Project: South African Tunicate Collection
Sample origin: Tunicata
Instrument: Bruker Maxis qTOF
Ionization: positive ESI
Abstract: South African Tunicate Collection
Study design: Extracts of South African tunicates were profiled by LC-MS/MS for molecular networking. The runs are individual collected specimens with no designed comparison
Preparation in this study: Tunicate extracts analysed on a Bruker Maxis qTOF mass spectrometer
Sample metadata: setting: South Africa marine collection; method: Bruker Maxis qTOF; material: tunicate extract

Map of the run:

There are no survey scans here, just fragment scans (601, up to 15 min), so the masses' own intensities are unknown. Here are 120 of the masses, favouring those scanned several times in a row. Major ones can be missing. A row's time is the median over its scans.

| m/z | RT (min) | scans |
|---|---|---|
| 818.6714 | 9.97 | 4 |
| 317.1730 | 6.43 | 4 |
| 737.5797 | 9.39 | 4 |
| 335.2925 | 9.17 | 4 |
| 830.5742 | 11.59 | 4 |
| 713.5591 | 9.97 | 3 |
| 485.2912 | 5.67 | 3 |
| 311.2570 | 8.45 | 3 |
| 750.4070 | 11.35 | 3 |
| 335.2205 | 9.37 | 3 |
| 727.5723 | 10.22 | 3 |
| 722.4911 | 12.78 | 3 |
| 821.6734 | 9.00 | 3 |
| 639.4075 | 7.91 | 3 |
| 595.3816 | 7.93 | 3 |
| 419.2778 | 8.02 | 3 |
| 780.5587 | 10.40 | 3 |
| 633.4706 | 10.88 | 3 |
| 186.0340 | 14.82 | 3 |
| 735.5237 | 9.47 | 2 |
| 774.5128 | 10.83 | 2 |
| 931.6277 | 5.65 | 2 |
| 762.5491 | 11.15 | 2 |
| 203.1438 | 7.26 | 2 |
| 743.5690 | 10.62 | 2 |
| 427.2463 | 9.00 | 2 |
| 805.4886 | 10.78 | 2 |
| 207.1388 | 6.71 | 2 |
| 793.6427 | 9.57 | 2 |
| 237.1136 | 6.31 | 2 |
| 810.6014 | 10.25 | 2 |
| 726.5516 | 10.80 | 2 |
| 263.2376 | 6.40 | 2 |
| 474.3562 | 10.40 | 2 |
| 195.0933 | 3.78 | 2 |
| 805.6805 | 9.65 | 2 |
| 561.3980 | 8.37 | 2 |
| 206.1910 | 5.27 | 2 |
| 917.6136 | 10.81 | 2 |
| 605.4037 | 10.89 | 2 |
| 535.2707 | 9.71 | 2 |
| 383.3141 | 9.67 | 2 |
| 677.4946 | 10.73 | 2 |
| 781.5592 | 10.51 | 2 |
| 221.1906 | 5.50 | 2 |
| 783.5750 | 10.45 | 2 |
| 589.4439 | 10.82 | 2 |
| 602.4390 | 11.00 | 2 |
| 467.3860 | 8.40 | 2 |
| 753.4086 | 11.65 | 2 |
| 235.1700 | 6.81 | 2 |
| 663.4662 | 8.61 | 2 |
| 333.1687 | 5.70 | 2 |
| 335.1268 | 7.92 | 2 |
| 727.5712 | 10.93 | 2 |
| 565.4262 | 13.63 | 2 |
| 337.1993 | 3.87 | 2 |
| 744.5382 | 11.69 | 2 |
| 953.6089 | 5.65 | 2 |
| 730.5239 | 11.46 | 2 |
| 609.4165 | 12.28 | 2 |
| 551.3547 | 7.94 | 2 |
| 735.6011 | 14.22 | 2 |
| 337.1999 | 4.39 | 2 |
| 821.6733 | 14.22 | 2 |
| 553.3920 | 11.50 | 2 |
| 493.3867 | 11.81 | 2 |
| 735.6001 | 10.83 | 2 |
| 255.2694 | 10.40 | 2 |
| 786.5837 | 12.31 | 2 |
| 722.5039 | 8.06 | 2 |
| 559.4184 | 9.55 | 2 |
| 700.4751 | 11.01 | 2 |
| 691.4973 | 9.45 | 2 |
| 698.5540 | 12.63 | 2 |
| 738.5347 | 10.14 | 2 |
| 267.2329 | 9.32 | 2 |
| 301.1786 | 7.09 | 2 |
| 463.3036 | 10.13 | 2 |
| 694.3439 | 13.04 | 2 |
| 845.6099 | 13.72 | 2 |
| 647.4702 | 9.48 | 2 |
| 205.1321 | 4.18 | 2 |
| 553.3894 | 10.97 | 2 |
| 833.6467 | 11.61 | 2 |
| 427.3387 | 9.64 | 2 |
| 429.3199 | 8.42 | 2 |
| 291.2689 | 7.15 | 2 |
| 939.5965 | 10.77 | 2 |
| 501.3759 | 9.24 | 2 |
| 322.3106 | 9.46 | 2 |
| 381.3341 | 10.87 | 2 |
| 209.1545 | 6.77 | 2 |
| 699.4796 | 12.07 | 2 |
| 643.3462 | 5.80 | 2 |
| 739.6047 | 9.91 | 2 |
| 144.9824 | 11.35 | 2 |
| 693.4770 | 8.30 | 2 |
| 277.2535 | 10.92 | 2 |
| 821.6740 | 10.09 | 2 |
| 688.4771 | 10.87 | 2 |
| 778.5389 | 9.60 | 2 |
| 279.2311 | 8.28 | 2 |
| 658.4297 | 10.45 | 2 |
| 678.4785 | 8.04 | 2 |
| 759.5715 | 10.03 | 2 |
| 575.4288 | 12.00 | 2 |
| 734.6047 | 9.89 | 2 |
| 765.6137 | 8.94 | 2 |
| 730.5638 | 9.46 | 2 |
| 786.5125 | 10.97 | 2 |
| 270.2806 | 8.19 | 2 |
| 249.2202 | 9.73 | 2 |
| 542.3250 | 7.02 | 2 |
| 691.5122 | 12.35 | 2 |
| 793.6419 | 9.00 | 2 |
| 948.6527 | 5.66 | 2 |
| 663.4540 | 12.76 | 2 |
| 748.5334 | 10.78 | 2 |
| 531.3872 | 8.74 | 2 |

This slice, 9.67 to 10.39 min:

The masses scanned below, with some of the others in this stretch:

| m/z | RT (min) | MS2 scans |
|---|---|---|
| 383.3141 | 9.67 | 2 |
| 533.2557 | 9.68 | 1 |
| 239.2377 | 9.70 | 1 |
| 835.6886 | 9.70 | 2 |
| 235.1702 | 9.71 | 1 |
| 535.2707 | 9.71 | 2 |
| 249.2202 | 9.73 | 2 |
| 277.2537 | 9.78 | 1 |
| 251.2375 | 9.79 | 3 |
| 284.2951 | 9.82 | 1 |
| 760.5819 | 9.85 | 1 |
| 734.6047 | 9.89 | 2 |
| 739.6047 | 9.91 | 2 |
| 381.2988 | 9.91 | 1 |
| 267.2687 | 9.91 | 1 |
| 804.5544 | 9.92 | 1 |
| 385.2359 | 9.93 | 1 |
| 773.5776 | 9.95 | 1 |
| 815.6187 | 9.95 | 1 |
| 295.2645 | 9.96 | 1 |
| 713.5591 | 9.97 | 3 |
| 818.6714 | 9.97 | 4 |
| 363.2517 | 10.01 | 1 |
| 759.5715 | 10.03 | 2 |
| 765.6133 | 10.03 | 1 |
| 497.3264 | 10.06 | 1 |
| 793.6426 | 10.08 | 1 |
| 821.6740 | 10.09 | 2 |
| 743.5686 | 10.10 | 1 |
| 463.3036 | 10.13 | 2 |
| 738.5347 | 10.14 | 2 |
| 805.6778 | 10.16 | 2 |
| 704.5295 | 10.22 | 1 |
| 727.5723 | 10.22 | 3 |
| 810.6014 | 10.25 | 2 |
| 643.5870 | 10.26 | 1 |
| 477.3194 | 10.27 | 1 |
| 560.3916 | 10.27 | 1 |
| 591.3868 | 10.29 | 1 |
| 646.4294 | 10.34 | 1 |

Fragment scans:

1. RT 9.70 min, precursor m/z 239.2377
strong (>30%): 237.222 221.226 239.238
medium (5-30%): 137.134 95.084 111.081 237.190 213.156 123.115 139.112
Ion C16H31O+, likely [M+H]+ of C16H30O; structure open.

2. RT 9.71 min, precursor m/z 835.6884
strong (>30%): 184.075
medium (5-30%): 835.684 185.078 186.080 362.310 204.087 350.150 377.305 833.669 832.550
Ion formula C46H96N2O8P+; adduct and structure open. Confidence 0.98. Likely class: Glycerophospholipids.
Peak formulas, by exact mass: 204.087 C8H14NO5+ | 377.305 C24H41O3+ | 835.684 C46H96N2O8P+ (precursor)

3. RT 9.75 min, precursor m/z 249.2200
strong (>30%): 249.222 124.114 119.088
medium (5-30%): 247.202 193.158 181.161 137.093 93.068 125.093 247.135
Best ion formula, uncertain: C15H30NaO+. Another ion of the same compound would help confirm this.

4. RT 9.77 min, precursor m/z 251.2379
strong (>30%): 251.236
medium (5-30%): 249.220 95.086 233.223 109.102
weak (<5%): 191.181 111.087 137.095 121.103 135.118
Best ion formula, uncertain: C17H31O+.

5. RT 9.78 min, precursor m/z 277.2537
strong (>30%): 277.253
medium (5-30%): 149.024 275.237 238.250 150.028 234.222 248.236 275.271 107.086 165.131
Best ion formula, uncertain: C19H33O+. This scan alone may not settle the call.

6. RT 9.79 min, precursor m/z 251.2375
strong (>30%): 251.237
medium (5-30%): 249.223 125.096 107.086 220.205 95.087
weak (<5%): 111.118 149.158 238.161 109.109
Best ion formula, uncertain: C17H31O+.

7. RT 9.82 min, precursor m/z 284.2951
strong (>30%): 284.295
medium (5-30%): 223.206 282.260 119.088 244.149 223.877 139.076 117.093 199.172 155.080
Ion C18H38NO+, likely [M+H]+ of C18H37NO; structure open.

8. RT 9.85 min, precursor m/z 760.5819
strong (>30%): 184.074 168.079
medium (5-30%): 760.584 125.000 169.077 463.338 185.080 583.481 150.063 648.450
[M+H]+ of PC 34:1, C42H82NO8P. Confidence 1.00.
Peak formulas, by exact mass: 125.000 C2H6O4P+ | 168.079 C5H15NO3P+ | 184.074 C5H15NO4P+ | 185.080 C9H13O4+ | 760.584 C42H83NO8P+ (precursor)

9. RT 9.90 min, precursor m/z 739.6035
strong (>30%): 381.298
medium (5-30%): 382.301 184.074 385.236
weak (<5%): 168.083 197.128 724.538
Ion formula C42H84NaO8+; adduct and structure open. Confidence 0.96.

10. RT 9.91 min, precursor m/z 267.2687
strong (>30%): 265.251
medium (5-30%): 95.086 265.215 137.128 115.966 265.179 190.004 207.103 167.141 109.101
Best ion formula, uncertain: C18H35O+.

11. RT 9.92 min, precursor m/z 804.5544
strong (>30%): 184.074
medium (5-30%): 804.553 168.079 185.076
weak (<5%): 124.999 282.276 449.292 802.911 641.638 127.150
Fragments are those of a phosphatidylcholine. Mass fits PC 38:7, C46H78NO8P, as [M+H]+.
Peak formulas, by exact mass: 124.999 C2H6O4P+ | 168.079 C5H15NO3P+ | 184.074 C5H15NO4P+ | 804.553 C46H79NO8P+ (precursor)

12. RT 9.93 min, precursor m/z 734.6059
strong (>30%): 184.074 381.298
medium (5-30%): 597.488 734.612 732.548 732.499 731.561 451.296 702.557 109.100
[M+H]+ of PC O-33:0, C41H84NO7P (rule-based lipid annotation). Only the total of carbons and double bonds is known.
Peak formulas, by exact mass: 184.074 C5H15NO4P+ | 381.298 C23H41O4+ | 597.488 C32H70O7P+ | 734.612 C41H85NO7P+ (precursor)

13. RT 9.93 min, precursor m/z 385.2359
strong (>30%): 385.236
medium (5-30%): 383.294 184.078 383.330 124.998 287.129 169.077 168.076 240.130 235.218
Ion formula C22H34NaO4+; adduct and structure open. Another ion of the same compound would help confirm this.

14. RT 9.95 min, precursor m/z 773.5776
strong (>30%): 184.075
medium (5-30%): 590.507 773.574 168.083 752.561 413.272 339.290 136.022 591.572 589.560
A weak lead: PC 34:3, C42H78NO8P, [M+NH4]+. Confidence 0.65.
Peak formulas, by exact mass: 184.075 C12H10NO+ | 339.290 C21H39O3+ | 773.574 C42H82N2O8P+ (precursor)

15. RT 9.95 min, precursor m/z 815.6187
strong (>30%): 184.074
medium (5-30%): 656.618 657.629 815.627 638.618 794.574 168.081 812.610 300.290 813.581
Best ion formula, uncertain: C43H89N2NaO8P+. Another ion of the same compound would help confirm this. Confidence 0.80.
Peak formulas, by exact mass: 168.081 C12H10N+ | 300.290 C18H38NO2+ | 656.618 C40H82NO5+ | 815.627 C43H89N2NaO8P+ (precursor)

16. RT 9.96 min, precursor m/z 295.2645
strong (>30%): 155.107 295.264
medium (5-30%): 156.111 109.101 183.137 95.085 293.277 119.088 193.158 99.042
Best ion formula, uncertain: C19H35O2+. Confidence 0.69.
Peak formulas, by exact mass: 95.085 C7H11+ | 109.101 C8H13+ | 155.107 C9H15O2+ | 183.137 C11H19O2+ | 193.158 C13H21O+ | 295.264 C19H35O2+ (precursor)

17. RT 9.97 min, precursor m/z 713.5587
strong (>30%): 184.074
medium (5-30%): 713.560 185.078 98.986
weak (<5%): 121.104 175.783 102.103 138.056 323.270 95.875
Best ion formula, uncertain: C40H78N2O6P+. Confidence 0.88. Likely class: Sphingolipids.
Peak formulas, by exact mass: 184.074 C5H15NO4P+ | 713.560 C40H78N2O6P+ (precursor)

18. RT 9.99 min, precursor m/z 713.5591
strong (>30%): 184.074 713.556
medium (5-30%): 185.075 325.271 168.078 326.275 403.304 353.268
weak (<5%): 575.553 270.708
Best ion formula, uncertain: C40H78N2O6P+. Confidence 0.88.
Peak formulas, by exact mass: 168.078 C5H15NO3P+ | 184.074 C5H15NO4P+ | 713.556 C40H78N2O6P+ (precursor)

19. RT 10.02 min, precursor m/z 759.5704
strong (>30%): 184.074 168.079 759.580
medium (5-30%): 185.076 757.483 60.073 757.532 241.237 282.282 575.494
A weak lead: PC 34:2, C42H80NO8P, [M+H]+. The selected precursor is its M+1 isotope peak. Confidence 0.59.

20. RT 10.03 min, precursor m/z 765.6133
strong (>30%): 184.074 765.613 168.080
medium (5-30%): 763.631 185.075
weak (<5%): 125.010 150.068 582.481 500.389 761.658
A weak lead: PC 33:0, C41H82NO8P, [M+NH4]+. Confidence 0.66.
Peak formulas, by exact mass: 184.074 C5H15NO4P+ | 765.613 C41H86N2O8P+ (precursor)

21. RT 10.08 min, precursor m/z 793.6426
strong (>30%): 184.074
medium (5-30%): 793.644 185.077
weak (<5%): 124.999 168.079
Ion C43H90N2O8P+, likely [M+NH4]+ of C43H86NO8P; structure open. Confidence 0.91. Likely class: Glycerophospholipids.
Peak formulas, by exact mass: 184.074 C5H15NO4P+ | 793.644 C43H90N2O8P+ (precursor)

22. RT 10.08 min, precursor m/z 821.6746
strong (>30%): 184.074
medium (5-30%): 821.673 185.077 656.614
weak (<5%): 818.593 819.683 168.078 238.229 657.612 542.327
Best ion formula, uncertain: C45H94N2O8P+. Confidence 0.62.
Peak formulas, by exact mass: 168.078 C5H15NO3P+ | 184.074 C5H15NO4P+ | 656.614 C40H83NO3P+ | 821.673 C45H94N2O8P+ (precursor)

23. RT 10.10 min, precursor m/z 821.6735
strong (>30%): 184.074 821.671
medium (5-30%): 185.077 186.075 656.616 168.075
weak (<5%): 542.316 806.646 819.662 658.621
Best ion formula, uncertain: C45H94N2O8P+. Confidence 0.62.
Peak formulas, by exact mass: 184.074 C5H15NO4P+ | 186.075 C8H12NO4+ | 821.671 C45H94N2O8P+ (precursor)

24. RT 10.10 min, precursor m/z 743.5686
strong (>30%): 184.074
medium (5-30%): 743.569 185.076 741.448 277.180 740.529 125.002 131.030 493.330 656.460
A weak lead: SM 36:3;O3, C41H79N2O7P, [M+H]+. This scan alone may not settle the call. Confidence 0.52.
Peak formulas, by exact mass: 184.074 C5H15NO4P+ | 277.180 C17H25O3+ | 493.330 C25H50O7P+ | 743.569 C41H80N2O7P+ (precursor)

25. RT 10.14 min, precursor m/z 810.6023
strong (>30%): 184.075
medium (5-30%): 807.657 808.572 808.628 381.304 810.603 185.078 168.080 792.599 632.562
Probably PC 38:4, C46H84NO8P, as [M+H]+. Confidence 0.79.
Peak formulas, by exact mass: 632.562 C40H74NO4+ | 810.603 C46H85NO8P+ (precursor)

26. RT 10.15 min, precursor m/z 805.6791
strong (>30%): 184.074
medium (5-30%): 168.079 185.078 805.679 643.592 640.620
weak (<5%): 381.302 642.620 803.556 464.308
Ion C45H94N2O7P+, likely [M+H]+ of C45H93N2O7P; structure open. Confidence 0.77. Likely class: Glycerophospholipids.
Peak formulas, by exact mass: 168.079 C5H15NO3P+ | 184.074 C5H15NO4P+ | 642.620 C43H80NO2+ | 805.679 C45H94N2O7P+ (precursor)

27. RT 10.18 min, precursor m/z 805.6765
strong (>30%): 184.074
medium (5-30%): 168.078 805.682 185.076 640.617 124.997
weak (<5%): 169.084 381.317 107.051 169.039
Best ion formula, uncertain: C45H94N2O7P+. Confidence 0.75.
Peak formulas, by exact mass: 124.997 C4HN2O3+ | 168.078 C5H15NO3P+ | 184.074 C5H15NO4P+ | 381.317 C27H41O+ | 805.682 C45H94N2O7P+ (precursor)

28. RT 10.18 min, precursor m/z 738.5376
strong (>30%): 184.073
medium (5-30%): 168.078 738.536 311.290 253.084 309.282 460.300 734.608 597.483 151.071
A weak lead: PC O-34:5, C42H76NO7P, [M+H]+. This scan alone may not settle the call. Confidence 0.67.
Peak formulas, by exact mass: 168.078 C5H15NO3P+ | 184.073 C5H15NO4P+ | 253.084 C9H18O6P+ | 738.536 C42H77NO7P+ (precursor)

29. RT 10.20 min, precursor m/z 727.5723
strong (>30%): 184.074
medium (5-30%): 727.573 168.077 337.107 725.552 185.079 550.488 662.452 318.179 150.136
sphingomyelin; SM 36:3;O2; C41H79N2O6P; [M+H]+.
Peak formulas, by exact mass: 168.077 C5H15NO3P+ | 184.074 C5H15NO4P+ | 727.573 C41H80N2O6P+ (precursor)

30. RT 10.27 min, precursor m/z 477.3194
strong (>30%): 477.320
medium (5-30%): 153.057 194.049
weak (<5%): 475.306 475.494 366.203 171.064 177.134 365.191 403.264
Best ion formula, uncertain: C26H46NaO6+. This scan alone may not settle the call.

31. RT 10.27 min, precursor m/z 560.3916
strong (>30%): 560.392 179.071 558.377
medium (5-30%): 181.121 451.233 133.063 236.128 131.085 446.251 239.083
Ion C31H55NNaO6+, likely [M+Na]+ of C31H55NO6; structure open. This scan alone may not settle the call. Confidence 0.75.
Peak formulas, by exact mass: 131.085 C10H11+ | 133.063 C7H10NaO+ | 179.071 C10H11O3+ | 181.121 C9H18NaO2+ | 236.128 C13H18NO3+ | 446.251 C23H37NNaO6+ | 560.392 C31H55NNaO6+ (precursor)

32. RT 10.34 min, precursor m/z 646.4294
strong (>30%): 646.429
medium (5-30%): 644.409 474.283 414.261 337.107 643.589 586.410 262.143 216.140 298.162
Ion C35H61NNaO8+, likely [M+Na]+ of C35H61NO8; structure open. This scan alone may not settle the call. Confidence 0.70.
Peak formulas, by exact mass: 216.140 C14H18NO+ | 414.261 C23H37NNaO4+ | 474.283 C25H41NNaO6+ | 586.410 C33H57NNaO6+ (loss of C2H4O2) | 646.429 C35H61NNaO8+ (precursor)

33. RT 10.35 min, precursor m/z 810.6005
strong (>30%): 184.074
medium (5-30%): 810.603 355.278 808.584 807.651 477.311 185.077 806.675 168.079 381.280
[M+H]+ of PC 38:4, C46H84NO8P (rule-based lipid annotation). Only the total of carbons and double bonds is known.
Peak formulas, by exact mass: 168.079 C5H15NO3P+ | 184.074 C5H15NO4P+ | 477.311 C28H46O4P+ | 810.603 C46H85NO8P+ (precursor)

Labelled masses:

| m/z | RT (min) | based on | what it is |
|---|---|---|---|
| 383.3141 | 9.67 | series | likely a PEG-type polymer or detergent, one of a series 44.026 Da apart in neutral mass |
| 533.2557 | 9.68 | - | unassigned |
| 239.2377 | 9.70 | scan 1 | probably C16H30O [M+H]+ |
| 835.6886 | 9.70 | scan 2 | C46H96N2O8P+ |
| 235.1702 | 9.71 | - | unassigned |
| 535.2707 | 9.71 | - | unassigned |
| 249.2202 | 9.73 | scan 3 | tentatively C15H30NaO+ |
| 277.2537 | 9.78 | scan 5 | tentatively C19H33O+ |
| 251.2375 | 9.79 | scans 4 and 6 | tentatively C17H31O+ |
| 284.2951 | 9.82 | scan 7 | probably C18H37NO [M+H]+ |
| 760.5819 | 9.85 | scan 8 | PC 34:1, C42H82NO8P [M+H]+ |
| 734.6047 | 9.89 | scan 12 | PC O-33:0, C41H84NO7P [M+H]+ |
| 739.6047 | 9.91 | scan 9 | C42H84NaO8+ |
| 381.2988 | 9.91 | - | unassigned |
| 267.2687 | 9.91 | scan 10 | tentatively C18H35O+ |
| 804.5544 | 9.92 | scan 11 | PC 38:7, C46H78NO8P [M+H]+ |
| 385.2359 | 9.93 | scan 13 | probably C22H34NaO4+ |
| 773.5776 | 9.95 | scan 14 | tentatively PC 34:3, C42H78NO8P [M+NH4]+ |
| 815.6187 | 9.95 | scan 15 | tentatively C43H89N2NaO8P+ |
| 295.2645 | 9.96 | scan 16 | tentatively C19H35O2+ |
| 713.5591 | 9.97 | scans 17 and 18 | tentatively C40H78N2O6P+ |
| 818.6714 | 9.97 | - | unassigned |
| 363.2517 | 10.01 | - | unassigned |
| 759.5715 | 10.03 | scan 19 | perhaps an isotope peak of C42H81NO8P+ |
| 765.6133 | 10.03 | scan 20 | tentatively PC 33:0, C41H82NO8P [M+NH4]+ |
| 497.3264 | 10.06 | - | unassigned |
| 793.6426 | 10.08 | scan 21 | probably C43H86NO8P [M+NH4]+ |
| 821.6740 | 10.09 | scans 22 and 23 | tentatively C45H94N2O8P+ |
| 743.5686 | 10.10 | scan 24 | tentatively SM 36:3;O3, C41H79N2O7P [M+H]+ |
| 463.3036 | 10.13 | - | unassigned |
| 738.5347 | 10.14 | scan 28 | tentatively PC O-34:5, C42H76NO7P [M+H]+ |
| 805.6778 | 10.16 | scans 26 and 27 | probably C45H93N2O7P [M+H]+ |
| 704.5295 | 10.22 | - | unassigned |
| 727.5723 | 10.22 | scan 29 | SM 36:3;O2, C41H79N2O6P [M+H]+ |
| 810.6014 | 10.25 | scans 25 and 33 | likely PC 38:4, C46H84NO8P [M+H]+ |
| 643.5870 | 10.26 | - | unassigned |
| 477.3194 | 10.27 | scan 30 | tentatively C26H46NaO6+ |
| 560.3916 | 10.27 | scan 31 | probably C31H55NO6 [M+Na]+ |
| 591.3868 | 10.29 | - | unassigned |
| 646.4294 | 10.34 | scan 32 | probably C35H61NO8 [M+Na]+ |